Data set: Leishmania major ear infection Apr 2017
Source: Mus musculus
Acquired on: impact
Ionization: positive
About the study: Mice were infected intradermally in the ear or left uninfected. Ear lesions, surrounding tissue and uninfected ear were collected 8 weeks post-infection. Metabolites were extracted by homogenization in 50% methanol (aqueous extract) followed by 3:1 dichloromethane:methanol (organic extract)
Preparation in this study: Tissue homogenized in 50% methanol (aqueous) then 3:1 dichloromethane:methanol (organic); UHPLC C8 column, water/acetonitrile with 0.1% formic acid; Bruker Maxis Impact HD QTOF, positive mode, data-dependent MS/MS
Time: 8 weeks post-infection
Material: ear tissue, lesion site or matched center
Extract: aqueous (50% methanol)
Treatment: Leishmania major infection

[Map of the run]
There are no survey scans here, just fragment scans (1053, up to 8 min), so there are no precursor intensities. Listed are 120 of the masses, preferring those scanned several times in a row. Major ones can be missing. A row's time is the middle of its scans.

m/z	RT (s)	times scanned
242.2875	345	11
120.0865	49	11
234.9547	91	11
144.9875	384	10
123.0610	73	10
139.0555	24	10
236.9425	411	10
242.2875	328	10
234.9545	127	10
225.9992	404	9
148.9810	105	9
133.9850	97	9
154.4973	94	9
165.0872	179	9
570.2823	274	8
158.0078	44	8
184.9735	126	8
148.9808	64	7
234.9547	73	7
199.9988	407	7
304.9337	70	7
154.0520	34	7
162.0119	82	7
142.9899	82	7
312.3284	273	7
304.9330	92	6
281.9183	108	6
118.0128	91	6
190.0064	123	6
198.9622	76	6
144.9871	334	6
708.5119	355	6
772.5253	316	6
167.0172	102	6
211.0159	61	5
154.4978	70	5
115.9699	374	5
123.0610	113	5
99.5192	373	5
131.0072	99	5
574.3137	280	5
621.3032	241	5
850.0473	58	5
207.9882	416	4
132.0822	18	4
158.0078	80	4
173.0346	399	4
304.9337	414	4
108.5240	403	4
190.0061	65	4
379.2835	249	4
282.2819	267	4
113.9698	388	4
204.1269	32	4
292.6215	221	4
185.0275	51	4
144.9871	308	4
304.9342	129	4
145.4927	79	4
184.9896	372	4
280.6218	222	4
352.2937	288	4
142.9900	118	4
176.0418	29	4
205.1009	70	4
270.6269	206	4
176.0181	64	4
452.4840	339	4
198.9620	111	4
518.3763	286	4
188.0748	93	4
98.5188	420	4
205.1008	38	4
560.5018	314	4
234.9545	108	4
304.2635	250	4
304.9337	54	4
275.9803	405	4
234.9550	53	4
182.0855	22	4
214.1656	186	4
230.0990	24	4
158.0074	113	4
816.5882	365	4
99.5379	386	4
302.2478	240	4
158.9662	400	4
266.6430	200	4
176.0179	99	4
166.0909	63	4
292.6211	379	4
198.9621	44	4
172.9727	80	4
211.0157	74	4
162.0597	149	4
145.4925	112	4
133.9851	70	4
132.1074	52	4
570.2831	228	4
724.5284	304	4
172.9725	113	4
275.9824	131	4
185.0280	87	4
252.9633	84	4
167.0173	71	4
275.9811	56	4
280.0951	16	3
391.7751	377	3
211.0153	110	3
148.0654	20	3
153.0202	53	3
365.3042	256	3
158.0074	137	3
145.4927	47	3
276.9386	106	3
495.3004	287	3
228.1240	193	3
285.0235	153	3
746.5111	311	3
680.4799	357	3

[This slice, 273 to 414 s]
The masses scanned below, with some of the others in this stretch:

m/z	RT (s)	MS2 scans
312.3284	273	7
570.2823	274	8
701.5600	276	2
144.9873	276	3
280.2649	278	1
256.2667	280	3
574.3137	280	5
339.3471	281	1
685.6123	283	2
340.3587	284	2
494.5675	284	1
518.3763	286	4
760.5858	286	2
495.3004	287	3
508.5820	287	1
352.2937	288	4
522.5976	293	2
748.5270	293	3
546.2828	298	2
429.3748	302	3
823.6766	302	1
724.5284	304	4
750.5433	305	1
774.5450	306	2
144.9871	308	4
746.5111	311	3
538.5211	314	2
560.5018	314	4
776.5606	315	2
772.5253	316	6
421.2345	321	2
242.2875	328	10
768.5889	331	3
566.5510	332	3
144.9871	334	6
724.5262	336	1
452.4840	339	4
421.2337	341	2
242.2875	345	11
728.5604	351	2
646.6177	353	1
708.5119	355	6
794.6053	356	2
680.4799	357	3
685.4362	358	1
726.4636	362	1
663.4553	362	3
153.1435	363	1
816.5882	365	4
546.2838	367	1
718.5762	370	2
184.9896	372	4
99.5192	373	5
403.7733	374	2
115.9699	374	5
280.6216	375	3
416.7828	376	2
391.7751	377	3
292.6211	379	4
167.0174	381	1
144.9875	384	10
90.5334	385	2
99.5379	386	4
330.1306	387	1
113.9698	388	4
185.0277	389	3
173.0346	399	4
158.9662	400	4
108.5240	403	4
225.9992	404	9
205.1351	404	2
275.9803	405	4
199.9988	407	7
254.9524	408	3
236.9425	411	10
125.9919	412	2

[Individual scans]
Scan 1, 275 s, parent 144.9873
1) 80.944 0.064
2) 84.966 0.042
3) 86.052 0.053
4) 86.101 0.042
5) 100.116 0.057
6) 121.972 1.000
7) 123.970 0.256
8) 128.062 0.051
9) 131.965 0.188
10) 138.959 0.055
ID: Reads as inorganic or metal-containing ion.

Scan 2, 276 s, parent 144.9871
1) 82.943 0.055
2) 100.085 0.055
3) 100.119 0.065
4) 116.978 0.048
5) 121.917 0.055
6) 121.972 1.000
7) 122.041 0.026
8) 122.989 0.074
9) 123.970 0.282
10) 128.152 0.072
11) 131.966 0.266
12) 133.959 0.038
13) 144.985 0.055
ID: Reads as inorganic or metal-containing ion.

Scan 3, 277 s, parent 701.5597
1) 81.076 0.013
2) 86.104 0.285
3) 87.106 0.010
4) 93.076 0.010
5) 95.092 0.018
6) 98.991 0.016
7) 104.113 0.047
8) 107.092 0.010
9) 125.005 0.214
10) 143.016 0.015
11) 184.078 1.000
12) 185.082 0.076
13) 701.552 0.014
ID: Probably SM 34:2;O2, C39H77N2O6P, as [M+H]+. A better scan would help confirm this.
Peak assignments: 184.078 = C12H10NO+

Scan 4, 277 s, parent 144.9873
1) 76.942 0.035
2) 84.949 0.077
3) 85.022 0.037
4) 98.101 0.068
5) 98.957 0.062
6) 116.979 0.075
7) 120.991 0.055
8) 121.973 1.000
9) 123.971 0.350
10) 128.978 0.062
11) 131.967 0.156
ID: Reads as inorganic or metal-containing ion.

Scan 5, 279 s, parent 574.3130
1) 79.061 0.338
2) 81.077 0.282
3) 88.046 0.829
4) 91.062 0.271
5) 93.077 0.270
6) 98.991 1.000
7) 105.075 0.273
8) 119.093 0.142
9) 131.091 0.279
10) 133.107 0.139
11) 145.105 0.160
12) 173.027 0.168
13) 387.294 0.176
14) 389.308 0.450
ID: Best ion formula, uncertain: C28H49NO9P+. Some main peaks are unassigned, so the spectrum may be mixed.

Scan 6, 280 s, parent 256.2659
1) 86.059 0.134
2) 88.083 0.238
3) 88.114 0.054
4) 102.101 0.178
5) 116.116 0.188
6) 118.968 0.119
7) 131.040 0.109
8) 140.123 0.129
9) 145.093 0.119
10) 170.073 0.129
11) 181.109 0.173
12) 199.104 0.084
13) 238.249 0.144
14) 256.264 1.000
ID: Fragments with one fitting formula: 88.114 C5H14N+.

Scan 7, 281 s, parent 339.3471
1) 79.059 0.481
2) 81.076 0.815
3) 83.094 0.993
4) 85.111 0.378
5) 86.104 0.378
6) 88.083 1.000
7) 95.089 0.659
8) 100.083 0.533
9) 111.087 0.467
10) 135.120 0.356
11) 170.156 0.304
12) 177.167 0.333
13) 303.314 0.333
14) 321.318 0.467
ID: No annotation.

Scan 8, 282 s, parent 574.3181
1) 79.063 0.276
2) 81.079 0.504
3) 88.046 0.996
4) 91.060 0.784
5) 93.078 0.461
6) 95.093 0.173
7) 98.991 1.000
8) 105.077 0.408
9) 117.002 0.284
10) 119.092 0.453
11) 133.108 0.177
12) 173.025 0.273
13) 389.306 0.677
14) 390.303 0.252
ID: Best ion formula, uncertain: C28H49NO9P+.

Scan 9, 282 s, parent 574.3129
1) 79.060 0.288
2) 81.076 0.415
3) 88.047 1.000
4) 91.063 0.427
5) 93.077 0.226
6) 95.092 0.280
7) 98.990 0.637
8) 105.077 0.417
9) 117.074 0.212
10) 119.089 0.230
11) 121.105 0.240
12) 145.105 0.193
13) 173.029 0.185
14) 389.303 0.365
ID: Unknown.

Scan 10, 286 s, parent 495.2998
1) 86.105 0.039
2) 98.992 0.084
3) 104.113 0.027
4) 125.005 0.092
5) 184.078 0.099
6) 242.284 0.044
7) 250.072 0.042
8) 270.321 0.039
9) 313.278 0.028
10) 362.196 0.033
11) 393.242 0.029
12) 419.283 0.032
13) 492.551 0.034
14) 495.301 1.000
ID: Ion formula C29H45NaO3P+; adduct and structure open. Another ion of the same compound would help confirm this.

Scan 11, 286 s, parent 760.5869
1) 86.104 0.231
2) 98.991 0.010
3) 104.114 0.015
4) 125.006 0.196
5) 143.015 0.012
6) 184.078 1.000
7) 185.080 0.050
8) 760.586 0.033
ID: Ion C42H83NO8P+, likely [M+H]+ of C42H82NO8P; structure open. Class: Glycerophospholipids. A better scan would help confirm this.
Peak assignments: 184.078 = C12H10NO+; 760.586 = C42H83NO8P+ (precursor)

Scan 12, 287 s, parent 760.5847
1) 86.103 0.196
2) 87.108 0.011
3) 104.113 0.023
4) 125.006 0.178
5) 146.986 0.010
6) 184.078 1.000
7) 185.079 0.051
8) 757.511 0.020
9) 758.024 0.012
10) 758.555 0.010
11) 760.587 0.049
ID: C42H82NO8P, seen as [M+H]+: PC 34:1. Only the total of carbons and double bonds is known. Class: phosphatidylcholine.
Peak assignments: 184.078 = C12H10NO+; 760.587 = C42H83NO8P+ (precursor)

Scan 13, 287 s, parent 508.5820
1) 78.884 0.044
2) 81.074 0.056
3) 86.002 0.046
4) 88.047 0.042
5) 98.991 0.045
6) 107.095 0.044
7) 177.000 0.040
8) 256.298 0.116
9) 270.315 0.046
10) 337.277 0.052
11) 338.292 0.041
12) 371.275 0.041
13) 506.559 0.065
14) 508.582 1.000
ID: Best ion formula, uncertain: C35H74N+.

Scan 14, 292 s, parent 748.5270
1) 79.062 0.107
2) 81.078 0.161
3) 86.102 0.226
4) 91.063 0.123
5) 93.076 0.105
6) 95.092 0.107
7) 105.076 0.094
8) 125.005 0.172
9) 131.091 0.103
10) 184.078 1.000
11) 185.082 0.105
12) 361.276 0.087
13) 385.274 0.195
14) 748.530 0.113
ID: Best ion formula, uncertain: C43H75NO7P+. Class: Glycerophospholipids.
Peak assignments: 184.078 = C12H10NO+; 361.276 = C23H37O3+; 748.530 = C43H75NO7P+ (precursor)

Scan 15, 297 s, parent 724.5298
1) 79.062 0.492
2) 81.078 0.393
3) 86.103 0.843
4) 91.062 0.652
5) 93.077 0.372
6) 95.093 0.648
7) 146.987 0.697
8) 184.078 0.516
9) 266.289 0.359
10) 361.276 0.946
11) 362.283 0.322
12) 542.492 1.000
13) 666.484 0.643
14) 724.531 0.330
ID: Best ion formula, uncertain: C41H75NO7P+.

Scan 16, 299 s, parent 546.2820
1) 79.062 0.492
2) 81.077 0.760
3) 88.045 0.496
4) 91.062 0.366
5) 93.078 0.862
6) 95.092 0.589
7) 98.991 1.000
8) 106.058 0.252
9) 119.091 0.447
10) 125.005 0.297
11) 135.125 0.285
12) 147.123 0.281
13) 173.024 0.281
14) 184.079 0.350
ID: Best ion formula, uncertain: C26H45NO9P+. A better scan would help confirm this.

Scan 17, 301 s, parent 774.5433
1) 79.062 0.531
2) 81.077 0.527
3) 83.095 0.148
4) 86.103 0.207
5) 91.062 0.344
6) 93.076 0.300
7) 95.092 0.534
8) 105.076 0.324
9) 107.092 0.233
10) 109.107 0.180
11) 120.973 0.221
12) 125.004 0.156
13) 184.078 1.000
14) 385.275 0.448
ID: Ion formula C45H77NO7P+; adduct and structure open.

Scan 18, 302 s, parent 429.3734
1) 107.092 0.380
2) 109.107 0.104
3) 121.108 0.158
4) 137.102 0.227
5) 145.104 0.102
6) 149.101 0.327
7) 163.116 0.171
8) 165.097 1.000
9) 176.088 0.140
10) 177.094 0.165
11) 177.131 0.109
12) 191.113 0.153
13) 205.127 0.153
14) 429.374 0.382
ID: Ion formula C29H49O2+; adduct and structure open. Some main peaks are unassigned, so the spectrum may be mixed.

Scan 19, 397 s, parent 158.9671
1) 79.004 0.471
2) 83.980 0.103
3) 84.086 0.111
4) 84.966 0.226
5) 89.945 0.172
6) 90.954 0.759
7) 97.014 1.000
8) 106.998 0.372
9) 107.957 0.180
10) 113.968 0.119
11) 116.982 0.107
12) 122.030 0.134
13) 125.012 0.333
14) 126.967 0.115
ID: Reads as inorganic or metal-containing ion.

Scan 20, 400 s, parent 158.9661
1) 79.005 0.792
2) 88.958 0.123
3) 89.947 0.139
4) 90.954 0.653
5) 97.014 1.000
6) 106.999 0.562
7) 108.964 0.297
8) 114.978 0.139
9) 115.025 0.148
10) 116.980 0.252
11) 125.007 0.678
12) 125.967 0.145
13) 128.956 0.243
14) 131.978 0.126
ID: Reads as salt cluster ion.

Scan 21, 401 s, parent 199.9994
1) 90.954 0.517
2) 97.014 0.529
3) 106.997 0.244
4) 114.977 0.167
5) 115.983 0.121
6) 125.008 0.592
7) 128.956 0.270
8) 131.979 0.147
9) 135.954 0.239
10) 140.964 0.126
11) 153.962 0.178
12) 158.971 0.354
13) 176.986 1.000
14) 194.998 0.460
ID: Reads as inorganic or metal-containing ion.

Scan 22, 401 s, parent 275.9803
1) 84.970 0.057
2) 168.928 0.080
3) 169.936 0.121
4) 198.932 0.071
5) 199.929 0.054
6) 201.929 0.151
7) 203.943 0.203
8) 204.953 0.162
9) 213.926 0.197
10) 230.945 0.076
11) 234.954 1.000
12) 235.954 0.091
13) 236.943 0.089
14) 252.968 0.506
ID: Reads as inorganic or metal-containing ion.

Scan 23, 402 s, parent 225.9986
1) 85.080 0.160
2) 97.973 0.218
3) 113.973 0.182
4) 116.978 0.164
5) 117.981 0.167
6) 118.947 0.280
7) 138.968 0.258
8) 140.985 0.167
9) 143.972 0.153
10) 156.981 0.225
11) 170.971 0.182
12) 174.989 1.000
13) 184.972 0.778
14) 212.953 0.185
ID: Formula candidates: C9H8NO2S2+ 0.28.

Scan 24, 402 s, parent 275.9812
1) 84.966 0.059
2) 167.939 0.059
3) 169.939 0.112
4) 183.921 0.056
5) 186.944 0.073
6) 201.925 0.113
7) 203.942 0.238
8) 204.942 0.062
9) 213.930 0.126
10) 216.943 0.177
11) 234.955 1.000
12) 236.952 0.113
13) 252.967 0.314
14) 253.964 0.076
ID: Reads as inorganic or metal-containing ion. A better scan would help confirm this.

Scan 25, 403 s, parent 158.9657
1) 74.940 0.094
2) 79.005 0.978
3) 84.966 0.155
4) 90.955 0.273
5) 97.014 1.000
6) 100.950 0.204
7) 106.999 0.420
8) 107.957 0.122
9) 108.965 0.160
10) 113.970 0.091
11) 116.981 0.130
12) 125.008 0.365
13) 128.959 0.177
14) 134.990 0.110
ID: Reads as salt cluster ion.

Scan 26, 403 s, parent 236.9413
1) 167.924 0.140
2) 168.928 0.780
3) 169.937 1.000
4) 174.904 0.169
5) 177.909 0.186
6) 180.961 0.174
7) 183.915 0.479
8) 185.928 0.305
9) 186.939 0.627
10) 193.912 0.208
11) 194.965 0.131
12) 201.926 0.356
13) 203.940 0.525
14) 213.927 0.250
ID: Reads as inorganic or metal-containing ion. A better scan would help confirm this.

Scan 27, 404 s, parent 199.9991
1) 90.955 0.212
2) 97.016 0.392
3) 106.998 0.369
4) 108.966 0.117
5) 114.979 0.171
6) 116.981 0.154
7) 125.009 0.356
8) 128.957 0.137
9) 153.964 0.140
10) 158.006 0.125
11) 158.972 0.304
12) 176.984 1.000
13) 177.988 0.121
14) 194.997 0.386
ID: Reads as inorganic or metal-containing ion.

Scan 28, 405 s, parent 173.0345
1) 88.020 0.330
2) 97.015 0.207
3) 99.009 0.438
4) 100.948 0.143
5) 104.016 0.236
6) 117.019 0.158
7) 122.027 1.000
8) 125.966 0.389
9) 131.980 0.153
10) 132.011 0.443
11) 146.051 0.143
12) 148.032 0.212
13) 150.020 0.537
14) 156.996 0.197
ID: Fragments with one fitting formula: 99.009 C4H3O3+.

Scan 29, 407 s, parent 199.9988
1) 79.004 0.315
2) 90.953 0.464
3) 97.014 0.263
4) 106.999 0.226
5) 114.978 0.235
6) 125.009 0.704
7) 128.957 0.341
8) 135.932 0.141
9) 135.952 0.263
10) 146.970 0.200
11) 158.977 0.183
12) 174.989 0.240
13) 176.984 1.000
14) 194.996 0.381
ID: Reads as inorganic or metal-containing ion.

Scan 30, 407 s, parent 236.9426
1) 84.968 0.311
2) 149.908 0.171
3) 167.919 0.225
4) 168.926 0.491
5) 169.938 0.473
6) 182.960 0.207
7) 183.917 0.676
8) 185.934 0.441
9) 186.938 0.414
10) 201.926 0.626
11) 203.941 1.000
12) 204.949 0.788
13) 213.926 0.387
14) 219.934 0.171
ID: Reads as inorganic or metal-containing ion.

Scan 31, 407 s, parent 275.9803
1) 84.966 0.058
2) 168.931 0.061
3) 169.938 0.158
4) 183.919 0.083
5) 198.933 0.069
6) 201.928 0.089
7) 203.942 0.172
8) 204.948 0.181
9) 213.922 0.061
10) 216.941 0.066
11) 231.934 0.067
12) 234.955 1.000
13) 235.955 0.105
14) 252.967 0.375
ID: Reads as inorganic or metal-containing ion.

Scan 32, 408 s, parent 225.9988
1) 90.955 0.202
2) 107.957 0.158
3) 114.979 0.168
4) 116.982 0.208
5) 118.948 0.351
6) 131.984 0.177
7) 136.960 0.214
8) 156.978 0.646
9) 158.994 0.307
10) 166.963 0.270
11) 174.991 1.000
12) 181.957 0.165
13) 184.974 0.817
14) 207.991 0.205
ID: Best ion formula, uncertain: C9H8NO2S2+.

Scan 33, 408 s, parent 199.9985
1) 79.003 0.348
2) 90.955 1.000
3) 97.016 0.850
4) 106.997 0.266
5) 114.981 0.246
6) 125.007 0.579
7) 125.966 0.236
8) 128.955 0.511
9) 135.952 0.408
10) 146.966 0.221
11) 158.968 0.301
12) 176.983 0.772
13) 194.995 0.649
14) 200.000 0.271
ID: Reads as inorganic or metal-containing ion.

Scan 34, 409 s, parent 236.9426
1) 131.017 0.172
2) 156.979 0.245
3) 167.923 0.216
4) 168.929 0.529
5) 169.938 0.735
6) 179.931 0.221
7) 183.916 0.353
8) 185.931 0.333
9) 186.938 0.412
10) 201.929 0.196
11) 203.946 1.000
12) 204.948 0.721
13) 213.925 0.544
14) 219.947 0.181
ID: Reads as inorganic or metal-containing ion. A better scan would help confirm this.

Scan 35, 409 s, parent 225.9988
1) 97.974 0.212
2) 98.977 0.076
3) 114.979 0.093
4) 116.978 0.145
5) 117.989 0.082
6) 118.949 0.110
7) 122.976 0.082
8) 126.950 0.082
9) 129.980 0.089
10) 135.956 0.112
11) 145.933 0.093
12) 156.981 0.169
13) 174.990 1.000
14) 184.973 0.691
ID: Formula candidates: C9H8NO2S2+ 0.44.

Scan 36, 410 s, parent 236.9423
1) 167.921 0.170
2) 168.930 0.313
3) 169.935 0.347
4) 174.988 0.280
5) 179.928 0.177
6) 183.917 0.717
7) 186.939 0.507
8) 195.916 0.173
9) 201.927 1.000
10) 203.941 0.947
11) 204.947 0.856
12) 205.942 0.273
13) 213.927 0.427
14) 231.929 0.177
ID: Reads as inorganic or metal-containing ion.

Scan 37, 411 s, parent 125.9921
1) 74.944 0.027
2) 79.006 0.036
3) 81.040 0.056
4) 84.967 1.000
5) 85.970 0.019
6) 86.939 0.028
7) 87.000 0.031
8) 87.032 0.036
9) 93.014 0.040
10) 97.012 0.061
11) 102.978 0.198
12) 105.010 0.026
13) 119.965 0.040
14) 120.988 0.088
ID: Reads as inorganic or metal-containing ion.

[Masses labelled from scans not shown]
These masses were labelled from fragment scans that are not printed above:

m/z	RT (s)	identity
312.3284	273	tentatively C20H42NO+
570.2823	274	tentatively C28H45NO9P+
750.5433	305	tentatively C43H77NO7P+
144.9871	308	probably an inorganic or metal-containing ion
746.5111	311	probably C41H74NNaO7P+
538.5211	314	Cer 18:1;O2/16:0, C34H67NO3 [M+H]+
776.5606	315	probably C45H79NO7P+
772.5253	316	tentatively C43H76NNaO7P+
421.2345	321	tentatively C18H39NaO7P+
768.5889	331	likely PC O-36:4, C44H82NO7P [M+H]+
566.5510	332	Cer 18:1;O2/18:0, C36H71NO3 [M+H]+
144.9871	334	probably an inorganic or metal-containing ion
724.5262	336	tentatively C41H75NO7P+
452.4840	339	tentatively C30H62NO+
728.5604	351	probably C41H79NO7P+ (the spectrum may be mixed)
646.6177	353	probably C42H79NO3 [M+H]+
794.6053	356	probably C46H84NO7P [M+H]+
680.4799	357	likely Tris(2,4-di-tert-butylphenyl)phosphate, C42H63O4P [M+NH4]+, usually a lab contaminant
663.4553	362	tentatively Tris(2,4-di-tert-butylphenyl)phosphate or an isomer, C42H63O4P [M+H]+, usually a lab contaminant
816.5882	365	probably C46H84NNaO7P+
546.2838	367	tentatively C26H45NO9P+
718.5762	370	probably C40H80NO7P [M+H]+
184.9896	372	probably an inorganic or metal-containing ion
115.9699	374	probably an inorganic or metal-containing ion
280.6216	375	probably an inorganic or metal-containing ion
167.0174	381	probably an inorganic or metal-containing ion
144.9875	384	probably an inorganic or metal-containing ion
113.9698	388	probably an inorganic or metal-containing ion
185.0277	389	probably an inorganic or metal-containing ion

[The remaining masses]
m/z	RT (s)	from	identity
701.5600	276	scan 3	likely SM 34:2;O2, C39H77N2O6P [M+H]+
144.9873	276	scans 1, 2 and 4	probably an inorganic or metal-containing ion
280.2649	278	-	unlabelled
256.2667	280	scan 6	unlabelled
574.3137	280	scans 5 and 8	tentatively C28H49NO9P+ (the spectrum may be mixed)
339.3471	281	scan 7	unlabelled
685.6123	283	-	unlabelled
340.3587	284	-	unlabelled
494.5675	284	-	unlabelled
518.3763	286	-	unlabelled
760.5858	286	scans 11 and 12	putatively PC 34:1, C42H82NO8P [M+H]+
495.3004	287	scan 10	probably C29H45NaO3P+
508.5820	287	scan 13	tentatively C35H74N+
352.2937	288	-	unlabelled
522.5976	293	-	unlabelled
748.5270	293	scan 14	tentatively C43H75NO7P+
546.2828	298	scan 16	tentatively C26H45NO9P+
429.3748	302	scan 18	probably C29H49O2+ (the spectrum may be mixed)
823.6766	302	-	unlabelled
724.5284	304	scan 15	tentatively C41H75NO7P+
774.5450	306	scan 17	probably C45H77NO7P+
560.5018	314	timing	probably [M+Na]+ of the molecule that gives 538.5211 (Cer 18:1;O2/16:0)
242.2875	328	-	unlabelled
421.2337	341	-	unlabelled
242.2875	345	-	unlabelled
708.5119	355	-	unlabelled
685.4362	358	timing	probably [M+Na]+ of the molecule that gives 680.4799 (likely Tris(2,4-di-tert-butylphenyl)phosphate), usually a lab contaminant
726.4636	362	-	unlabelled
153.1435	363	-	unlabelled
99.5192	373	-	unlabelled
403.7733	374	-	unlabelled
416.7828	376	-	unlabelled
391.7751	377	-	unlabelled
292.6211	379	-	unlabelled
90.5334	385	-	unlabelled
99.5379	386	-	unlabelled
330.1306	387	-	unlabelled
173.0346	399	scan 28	unlabelled
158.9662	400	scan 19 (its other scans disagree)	probably an inorganic or metal-containing ion
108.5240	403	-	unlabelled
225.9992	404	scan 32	tentatively C9H8NO2S2+
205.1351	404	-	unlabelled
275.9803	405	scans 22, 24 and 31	probably an inorganic or metal-containing ion
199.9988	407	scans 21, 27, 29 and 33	probably an inorganic or metal-containing ion
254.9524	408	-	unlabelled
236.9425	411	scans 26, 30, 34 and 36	probably an inorganic or metal-containing ion
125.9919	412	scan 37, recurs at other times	probably an inorganic or metal-containing ion (perhaps background, or a peak's tail)

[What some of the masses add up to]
- At 314 s, 2 masses probably come from one molecule, Cer 18:1;O2/16:0 (C34H67NO3): 538.5211 [M+H]+ and 560.5018 [M+Na]+.
- At 357 s, 2 masses probably come from one molecule, likely Tris(2,4-di-tert-butylphenyl)phosphate (C42H63O4P), usually a lab contaminant: 680.4799 [M+NH4]+ and 685.4362 [M+Na]+.